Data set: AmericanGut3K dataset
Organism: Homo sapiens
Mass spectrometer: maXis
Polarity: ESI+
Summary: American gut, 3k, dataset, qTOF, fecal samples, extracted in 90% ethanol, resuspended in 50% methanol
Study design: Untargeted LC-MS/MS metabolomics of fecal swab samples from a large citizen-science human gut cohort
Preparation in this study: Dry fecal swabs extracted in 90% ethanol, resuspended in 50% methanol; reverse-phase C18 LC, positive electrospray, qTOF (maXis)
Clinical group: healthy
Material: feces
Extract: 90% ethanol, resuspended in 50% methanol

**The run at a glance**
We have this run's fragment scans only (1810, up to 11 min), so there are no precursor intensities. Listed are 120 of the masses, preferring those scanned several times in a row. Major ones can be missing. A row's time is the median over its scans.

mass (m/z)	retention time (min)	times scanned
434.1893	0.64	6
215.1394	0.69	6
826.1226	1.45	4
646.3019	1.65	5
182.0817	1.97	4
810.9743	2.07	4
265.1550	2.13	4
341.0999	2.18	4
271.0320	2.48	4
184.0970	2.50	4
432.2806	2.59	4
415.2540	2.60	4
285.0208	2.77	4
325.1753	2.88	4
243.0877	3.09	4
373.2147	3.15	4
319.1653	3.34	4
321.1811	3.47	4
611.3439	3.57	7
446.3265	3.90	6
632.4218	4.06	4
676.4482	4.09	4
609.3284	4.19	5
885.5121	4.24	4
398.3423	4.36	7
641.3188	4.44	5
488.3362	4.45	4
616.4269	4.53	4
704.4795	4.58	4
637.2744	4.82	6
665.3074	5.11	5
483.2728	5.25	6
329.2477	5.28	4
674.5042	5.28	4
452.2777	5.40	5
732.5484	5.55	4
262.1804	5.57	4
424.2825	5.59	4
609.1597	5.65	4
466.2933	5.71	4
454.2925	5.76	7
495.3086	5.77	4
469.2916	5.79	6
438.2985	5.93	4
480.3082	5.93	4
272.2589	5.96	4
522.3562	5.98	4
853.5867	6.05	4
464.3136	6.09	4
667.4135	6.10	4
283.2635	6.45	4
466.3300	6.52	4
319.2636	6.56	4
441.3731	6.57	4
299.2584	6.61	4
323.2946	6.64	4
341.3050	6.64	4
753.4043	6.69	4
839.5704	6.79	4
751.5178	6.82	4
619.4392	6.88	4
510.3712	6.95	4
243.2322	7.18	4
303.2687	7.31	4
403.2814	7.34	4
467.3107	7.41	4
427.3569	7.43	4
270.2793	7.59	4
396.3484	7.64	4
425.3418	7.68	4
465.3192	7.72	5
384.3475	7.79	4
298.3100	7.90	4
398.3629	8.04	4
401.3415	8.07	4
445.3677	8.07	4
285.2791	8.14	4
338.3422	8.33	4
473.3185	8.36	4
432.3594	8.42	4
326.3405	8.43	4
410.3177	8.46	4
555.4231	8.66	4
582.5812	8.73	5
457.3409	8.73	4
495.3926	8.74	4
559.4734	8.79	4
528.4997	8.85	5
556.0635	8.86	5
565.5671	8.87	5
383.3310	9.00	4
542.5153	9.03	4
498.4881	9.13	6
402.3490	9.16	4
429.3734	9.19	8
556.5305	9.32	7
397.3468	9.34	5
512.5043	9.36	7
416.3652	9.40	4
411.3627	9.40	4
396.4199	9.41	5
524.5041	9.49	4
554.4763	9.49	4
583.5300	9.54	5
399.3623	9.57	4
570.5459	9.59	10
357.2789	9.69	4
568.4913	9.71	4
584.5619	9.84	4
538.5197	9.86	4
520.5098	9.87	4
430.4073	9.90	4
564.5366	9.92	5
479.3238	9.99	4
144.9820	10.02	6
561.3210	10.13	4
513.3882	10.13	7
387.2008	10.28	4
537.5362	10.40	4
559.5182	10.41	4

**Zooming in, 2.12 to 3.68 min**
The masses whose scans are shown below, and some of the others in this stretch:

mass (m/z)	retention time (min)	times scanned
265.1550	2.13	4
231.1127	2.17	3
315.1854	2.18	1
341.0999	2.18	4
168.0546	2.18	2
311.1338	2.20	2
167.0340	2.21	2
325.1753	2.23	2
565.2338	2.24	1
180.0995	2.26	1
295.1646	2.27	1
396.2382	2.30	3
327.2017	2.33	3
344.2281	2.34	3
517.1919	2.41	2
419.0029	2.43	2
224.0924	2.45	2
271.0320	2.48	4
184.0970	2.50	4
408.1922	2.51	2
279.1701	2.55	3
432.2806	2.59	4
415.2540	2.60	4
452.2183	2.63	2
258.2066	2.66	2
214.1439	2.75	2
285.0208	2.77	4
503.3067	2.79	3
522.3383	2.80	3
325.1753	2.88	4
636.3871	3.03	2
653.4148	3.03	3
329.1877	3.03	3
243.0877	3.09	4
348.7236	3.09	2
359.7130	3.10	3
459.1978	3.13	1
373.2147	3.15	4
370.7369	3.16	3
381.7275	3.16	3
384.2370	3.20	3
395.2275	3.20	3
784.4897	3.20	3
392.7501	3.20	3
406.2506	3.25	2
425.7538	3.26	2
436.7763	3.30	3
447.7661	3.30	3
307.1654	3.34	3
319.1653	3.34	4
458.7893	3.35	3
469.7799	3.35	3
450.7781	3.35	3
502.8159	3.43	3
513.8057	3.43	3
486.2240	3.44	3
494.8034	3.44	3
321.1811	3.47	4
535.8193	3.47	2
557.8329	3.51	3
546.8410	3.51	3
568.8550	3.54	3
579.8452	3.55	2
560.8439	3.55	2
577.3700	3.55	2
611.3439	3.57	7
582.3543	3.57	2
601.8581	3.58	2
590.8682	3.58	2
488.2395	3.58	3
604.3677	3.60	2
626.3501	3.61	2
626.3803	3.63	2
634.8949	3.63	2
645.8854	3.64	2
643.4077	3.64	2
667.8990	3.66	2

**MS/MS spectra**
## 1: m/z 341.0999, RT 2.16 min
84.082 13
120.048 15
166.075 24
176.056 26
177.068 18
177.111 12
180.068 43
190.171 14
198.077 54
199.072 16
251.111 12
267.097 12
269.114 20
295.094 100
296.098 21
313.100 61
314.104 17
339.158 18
Neutral losses: CH2O2 to 295.094. Small ions: 84.082 C5H10N+.

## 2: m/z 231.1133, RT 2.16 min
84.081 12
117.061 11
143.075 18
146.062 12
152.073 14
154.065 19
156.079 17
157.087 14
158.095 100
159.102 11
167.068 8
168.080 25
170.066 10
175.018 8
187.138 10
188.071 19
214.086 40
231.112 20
Neutral losses: NH3 to 214.086. Likely formula C13H14N2O2 ([M+H]+, ion C13H15N2O2+). Much of the strong signal is not assigned to this ion.

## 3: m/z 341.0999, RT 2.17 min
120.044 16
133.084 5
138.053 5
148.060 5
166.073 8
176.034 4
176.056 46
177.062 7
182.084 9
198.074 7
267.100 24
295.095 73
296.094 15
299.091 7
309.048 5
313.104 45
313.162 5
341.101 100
Neutral losses: CO to 313.104, CH2O2 to 295.095, C2H2O3 to 267.100. Likely formula C15H12N6O4 ([M+H]+, ion C15H13N6O4+). A better scan would help confirm this. Confidence 0.70.
Candidates for C15H12N6O4 [M+H]+, with the chance of each: Nc1nc2ncc(CN(C=O)c3ccc(C(=O)O)cc3)nc2c(=O)[nH]1 (0.24) | Nc1nc2ncc(CNc3ccc(C(=O)C(=O)O)cc3)nc2c(=O)[nH]1 (0.09) | Nc1nc2ncc(CNc3ccc(C(=O)O)c(C=O)c3)nc2c(=O)[nH]1 (0.03) | other (0.64)

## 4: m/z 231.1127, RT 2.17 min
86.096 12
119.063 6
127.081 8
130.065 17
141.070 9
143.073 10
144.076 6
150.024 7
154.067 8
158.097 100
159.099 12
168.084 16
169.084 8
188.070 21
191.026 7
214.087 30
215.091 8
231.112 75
Neutral losses: NH3 to 214.087. Likely formula C13H14N2O2 ([M+H]+, ion C13H15N2O2+).

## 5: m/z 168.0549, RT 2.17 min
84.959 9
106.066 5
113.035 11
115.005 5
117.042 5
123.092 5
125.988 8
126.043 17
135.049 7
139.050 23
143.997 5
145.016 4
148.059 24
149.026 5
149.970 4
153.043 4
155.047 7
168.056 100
No confident match or formula.

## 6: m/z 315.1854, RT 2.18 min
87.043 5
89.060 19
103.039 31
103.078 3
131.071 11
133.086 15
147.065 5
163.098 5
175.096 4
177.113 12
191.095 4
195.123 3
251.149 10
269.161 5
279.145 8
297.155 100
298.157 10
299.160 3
Reads as magnesium adduct ion (MgC15H31O3S+). Confidence 0.50.

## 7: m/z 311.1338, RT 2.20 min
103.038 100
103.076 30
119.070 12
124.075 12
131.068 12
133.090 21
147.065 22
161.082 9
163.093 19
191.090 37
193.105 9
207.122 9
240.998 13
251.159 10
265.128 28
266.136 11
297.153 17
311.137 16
Neutral losses: CH2O2 to 265.128. Likely formula C12H22O9 ([M+H]+, ion C12H23O9+). Confidence 0.77.
Candidates for C12H22O9 [M+H]+, with the chance of each: COC(=O)OCCOCCOCCOCCOC(=O)OC (0.20) | other (0.80)

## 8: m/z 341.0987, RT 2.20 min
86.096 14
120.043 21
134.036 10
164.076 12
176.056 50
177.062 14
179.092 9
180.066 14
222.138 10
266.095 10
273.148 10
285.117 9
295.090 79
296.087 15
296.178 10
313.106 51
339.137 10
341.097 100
Likely formula C15H12N6O4 ([M+H]+, ion C15H13N6O4+).

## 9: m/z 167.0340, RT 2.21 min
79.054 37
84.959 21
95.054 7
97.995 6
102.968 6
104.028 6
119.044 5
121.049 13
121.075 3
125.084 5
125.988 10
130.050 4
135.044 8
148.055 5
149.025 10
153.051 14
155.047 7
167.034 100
Likely formula C8H6O4 ([M+H]+, ion C8H7O4+).

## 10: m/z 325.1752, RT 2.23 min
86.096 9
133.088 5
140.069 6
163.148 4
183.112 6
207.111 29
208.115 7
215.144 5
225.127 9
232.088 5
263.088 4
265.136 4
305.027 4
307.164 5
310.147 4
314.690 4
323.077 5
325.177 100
Neutral losses: H2O to 307.164. Ion formula probably C16H25N2O5+. A better scan would help confirm this.

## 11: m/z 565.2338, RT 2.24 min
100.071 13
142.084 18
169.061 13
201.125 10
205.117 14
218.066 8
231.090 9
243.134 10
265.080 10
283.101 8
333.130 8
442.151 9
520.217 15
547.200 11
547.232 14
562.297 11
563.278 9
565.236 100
[M+H]+ of C22H36N4O13; best candidate, uncertain: Aerobactin, CC(=O)N(O)CCCCC(NC(=O)CC(O)(CC(=O)NC(CCCCN(O)C(C)=O)C(=O)O)C(=O)O)C(=O)O. Confidence 0.61. Likely class: Carboxylic acids and derivatives.
Candidates for C22H36N4O13 [M+H]+, with the chance of each: Aerobactin, CC(=O)N(O)CCCCC(NC(=O)CC(O)(CC(=O)NC(CCCCN(O)C(C)=O)C(=O)O)C(=O)O)C(=O)O (0.61) | other (0.39)

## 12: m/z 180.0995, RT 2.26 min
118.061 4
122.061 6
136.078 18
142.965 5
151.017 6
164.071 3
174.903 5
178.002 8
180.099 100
Ion formula probably C8H15NNaO2+. A better scan would help confirm this.

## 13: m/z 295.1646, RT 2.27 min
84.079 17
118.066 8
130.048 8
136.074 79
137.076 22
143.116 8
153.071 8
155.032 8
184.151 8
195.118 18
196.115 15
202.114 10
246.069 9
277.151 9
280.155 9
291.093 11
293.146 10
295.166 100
The ion is C15H23N2O4+. A better scan would help confirm this.

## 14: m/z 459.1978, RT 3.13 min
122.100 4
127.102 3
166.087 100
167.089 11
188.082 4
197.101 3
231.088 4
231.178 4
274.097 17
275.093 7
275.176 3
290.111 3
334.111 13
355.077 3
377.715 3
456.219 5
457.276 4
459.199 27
Small ions: 166.087 C9H12NO2+.

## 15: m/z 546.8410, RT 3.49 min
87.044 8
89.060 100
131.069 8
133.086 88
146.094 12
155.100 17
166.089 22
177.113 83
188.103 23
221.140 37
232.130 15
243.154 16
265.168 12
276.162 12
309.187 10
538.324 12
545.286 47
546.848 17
Small ions: 89.060 C4H9O2+, 87.044 C4H7O2+.

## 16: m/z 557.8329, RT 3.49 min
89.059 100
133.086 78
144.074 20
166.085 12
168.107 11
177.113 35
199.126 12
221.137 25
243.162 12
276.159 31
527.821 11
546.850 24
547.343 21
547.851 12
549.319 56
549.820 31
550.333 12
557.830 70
Neutral losses: CH2O to 527.821. Small ions: 133.086 C6H13O3+, 89.059 C4H9O2+.

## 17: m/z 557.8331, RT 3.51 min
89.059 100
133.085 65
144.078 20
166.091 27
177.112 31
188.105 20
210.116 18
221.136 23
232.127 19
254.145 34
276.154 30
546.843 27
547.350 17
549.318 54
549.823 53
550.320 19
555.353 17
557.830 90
Small ions: 89.059 C4H9O2+.

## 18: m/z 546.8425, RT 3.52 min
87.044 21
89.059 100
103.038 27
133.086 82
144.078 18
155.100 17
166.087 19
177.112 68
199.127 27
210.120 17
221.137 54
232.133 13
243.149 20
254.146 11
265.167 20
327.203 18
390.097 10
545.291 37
Small ions: 166.087 C9H12NO2+, 103.038 C4H7O3+, 89.059 C4H9O2+, 87.044 C4H7O2+.

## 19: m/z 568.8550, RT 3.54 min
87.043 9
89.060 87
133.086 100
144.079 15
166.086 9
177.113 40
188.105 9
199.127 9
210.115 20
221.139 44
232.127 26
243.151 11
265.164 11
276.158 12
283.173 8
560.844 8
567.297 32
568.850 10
Small ions: 89.060 C4H9O2+, 87.043 C4H7O2+.

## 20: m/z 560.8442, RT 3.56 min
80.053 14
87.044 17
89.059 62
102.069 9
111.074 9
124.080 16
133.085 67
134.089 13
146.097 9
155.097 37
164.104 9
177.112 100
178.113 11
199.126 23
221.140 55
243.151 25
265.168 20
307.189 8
Small ions: 146.097 C10H12N+, 89.059 C4H9O2+, 87.044 C4H7O2+.

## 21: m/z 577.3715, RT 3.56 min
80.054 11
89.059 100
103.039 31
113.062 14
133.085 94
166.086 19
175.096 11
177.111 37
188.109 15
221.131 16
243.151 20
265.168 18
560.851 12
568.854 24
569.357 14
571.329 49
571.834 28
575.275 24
Ion formula probably C28H58KO9+. Confidence 0.55.
Candidates for C28H58O9 [M+K]+, with the chance of each: Octaethylene glycol monododecyl ether, CCCCCCCCCCCCOCCOCCOCCOCCOCCOCCOCCOCCO (0.32) | other (0.68)

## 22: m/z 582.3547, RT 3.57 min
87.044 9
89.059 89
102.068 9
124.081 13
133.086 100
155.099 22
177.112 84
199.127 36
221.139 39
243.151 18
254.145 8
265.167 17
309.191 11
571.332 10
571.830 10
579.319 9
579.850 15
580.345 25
Small ions: 89.059 C4H9O2+, 87.044 C4H7O2+.

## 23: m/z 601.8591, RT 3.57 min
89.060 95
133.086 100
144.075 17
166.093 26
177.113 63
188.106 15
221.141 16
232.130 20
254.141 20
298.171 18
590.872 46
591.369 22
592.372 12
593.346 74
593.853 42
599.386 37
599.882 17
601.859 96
Small ions: 133.086 C6H13O3+, 89.060 C4H9O2+.

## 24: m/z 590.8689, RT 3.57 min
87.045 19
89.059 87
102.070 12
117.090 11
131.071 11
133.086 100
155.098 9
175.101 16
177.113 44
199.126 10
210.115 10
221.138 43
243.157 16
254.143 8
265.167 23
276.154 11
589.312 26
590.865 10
Small ions: 131.071 C6H11O3+, 89.059 C4H9O2+, 87.045 C4H7O2+.

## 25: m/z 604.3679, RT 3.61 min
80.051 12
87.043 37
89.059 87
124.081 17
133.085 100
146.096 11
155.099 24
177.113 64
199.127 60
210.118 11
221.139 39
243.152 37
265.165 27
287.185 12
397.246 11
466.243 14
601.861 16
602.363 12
Ion formula probably C30H54NO11+. A better scan would help confirm this. Confidence 0.89.

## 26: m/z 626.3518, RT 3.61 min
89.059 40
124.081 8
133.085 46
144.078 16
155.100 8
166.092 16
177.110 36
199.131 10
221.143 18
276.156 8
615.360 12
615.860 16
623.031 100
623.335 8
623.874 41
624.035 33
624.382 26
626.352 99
Ion formula probably C30H53NNaO11+. Another ion of the same compound would help confirm this.

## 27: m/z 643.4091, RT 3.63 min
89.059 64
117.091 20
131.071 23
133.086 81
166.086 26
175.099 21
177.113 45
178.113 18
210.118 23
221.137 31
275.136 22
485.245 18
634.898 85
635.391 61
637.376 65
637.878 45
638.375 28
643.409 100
Small ions: 131.071 C6H11O3+, 89.059 C4H9O2+.

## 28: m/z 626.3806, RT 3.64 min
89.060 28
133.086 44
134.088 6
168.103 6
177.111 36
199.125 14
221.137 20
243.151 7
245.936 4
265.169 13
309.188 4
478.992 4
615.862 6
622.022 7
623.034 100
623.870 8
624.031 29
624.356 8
Small ions: 133.086 C6H13O3+, 89.060 C4H9O2+.

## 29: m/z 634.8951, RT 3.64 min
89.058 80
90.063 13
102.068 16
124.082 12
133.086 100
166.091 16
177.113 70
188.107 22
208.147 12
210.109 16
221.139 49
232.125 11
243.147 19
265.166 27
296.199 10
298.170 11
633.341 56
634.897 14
Small ions: 133.086 C6H13O3+, 89.058 C4H9O2+.

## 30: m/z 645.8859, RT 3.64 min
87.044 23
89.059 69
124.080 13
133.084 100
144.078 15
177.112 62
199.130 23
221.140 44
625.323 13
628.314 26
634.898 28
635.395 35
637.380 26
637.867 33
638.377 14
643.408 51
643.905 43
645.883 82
Small ions: 89.059 C4H9O2+, 87.044 C4H7O2+.

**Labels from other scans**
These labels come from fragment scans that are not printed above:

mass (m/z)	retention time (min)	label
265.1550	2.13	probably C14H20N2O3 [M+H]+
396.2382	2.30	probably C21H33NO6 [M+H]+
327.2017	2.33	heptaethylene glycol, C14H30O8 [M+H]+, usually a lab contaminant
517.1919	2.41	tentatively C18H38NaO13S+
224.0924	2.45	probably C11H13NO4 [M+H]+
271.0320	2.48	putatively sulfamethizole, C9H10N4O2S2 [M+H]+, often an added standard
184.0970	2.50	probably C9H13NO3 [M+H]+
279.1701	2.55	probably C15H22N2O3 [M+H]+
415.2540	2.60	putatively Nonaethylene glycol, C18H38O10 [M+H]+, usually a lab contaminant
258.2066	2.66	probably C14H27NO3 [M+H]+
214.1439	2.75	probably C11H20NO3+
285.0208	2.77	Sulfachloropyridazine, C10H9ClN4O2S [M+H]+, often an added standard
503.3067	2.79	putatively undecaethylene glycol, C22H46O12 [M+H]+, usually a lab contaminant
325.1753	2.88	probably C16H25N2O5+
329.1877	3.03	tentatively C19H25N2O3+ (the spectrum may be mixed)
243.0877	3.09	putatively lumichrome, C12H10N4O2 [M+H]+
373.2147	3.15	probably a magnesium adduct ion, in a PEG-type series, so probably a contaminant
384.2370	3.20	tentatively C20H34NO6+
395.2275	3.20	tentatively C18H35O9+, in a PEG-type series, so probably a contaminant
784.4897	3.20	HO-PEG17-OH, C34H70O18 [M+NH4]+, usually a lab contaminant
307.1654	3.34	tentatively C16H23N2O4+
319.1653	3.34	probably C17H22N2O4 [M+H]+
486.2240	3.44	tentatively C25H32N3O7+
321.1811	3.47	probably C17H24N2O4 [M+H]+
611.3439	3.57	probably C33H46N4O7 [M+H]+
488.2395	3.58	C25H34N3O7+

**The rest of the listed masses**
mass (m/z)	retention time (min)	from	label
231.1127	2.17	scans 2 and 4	probably C13H14N2O2 [M+H]+ (the spectrum may be mixed)
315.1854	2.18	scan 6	probably a magnesium adduct ion
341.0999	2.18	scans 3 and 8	probably C15H12N6O4 [M+H]+
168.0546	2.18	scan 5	unassigned
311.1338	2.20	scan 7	probably C12H22O9 [M+H]+
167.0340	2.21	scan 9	probably C8H6O4 [M+H]+
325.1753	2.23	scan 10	tentatively C16H25N2O5+
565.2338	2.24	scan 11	tentatively Aerobactin, C22H36N4O13 [M+H]+
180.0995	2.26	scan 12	tentatively C8H15NNaO2+
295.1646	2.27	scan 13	probably C15H23N2O4+
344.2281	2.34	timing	probably [M+NH4]+ of the molecule that gives 327.2017 (heptaethylene glycol), usually a lab contaminant
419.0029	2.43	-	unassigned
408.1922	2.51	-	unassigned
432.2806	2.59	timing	probably [M+NH4]+ of the molecule that gives 415.2540 (putatively Nonaethylene glycol), usually a lab contaminant
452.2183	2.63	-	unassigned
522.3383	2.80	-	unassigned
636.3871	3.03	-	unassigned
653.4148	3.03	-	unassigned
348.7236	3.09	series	likely an ethoxylated polymer, in a series 44.026 Da apart in neutral mass
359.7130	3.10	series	likely an ethoxylated polymer, in a series 44.026 Da apart in neutral mass
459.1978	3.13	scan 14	unassigned
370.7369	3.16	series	likely an ethoxylated polymer, in a series 44.026 Da apart in neutral mass
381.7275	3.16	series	likely an ethoxylated polymer, in a series 44.026 Da apart in neutral mass
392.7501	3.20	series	likely an ethoxylated polymer, in a series 44.026 Da apart in neutral mass
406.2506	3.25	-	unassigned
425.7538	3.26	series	likely an ethoxylated polymer, in a series 44.026 Da apart in neutral mass
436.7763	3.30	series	likely an ethoxylated polymer, in a series 44.026 Da apart in neutral mass
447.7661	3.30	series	likely an ethoxylated polymer, in a series 44.026 Da apart in neutral mass
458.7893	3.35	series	likely an ethoxylated polymer, in a series 44.026 Da apart in neutral mass
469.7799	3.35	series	likely an ethoxylated polymer, in a series 44.026 Da apart in neutral mass
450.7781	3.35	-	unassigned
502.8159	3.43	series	likely an ethoxylated polymer, in a series 44.026 Da apart in neutral mass
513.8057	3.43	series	likely an ethoxylated polymer, in a series 44.026 Da apart in neutral mass
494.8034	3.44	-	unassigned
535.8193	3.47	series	likely an ethoxylated polymer, in a series 44.026 Da apart in neutral mass
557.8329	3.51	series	likely an ethoxylated polymer, in a series 44.026 Da apart in neutral mass
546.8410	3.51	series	likely an ethoxylated polymer, in a series 44.026 Da apart in neutral mass
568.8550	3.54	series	likely an ethoxylated polymer, in a series 44.026 Da apart in neutral mass
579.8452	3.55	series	likely an ethoxylated polymer, in a series 44.026 Da apart in neutral mass
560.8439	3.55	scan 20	unassigned
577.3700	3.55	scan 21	tentatively C28H58KO9+
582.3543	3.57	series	likely an ethoxylated polymer, in a series 44.026 Da apart in neutral mass
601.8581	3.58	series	likely an ethoxylated polymer, in a series 44.026 Da apart in neutral mass
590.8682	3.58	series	likely an ethoxylated polymer, in a series 44.026 Da apart in neutral mass
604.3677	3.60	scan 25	tentatively C30H54NO11+, in a PEG-type series, so probably a contaminant
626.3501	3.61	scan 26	tentatively C30H53NNaO11+
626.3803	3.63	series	likely an ethoxylated polymer, in a series 44.026 Da apart in neutral mass
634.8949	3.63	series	likely an ethoxylated polymer, in a series 44.026 Da apart in neutral mass
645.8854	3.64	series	likely an ethoxylated polymer, in a series 44.026 Da apart in neutral mass
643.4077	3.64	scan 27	unassigned
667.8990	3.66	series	likely an ethoxylated polymer, in a series 44.026 Da apart in neutral mass

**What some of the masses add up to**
- At 2.33 min, 2 masses probably come from one molecule, heptaethylene glycol (C14H30O8), usually a lab contaminant: 327.2017 [M+H]+ and 344.2281 [M+NH4]+.
- At 2.60 min, 2 masses probably come from one molecule, putatively Nonaethylene glycol (C18H38O10), usually a lab contaminant: 415.2540 [M+H]+ and 432.2806 [M+NH4]+.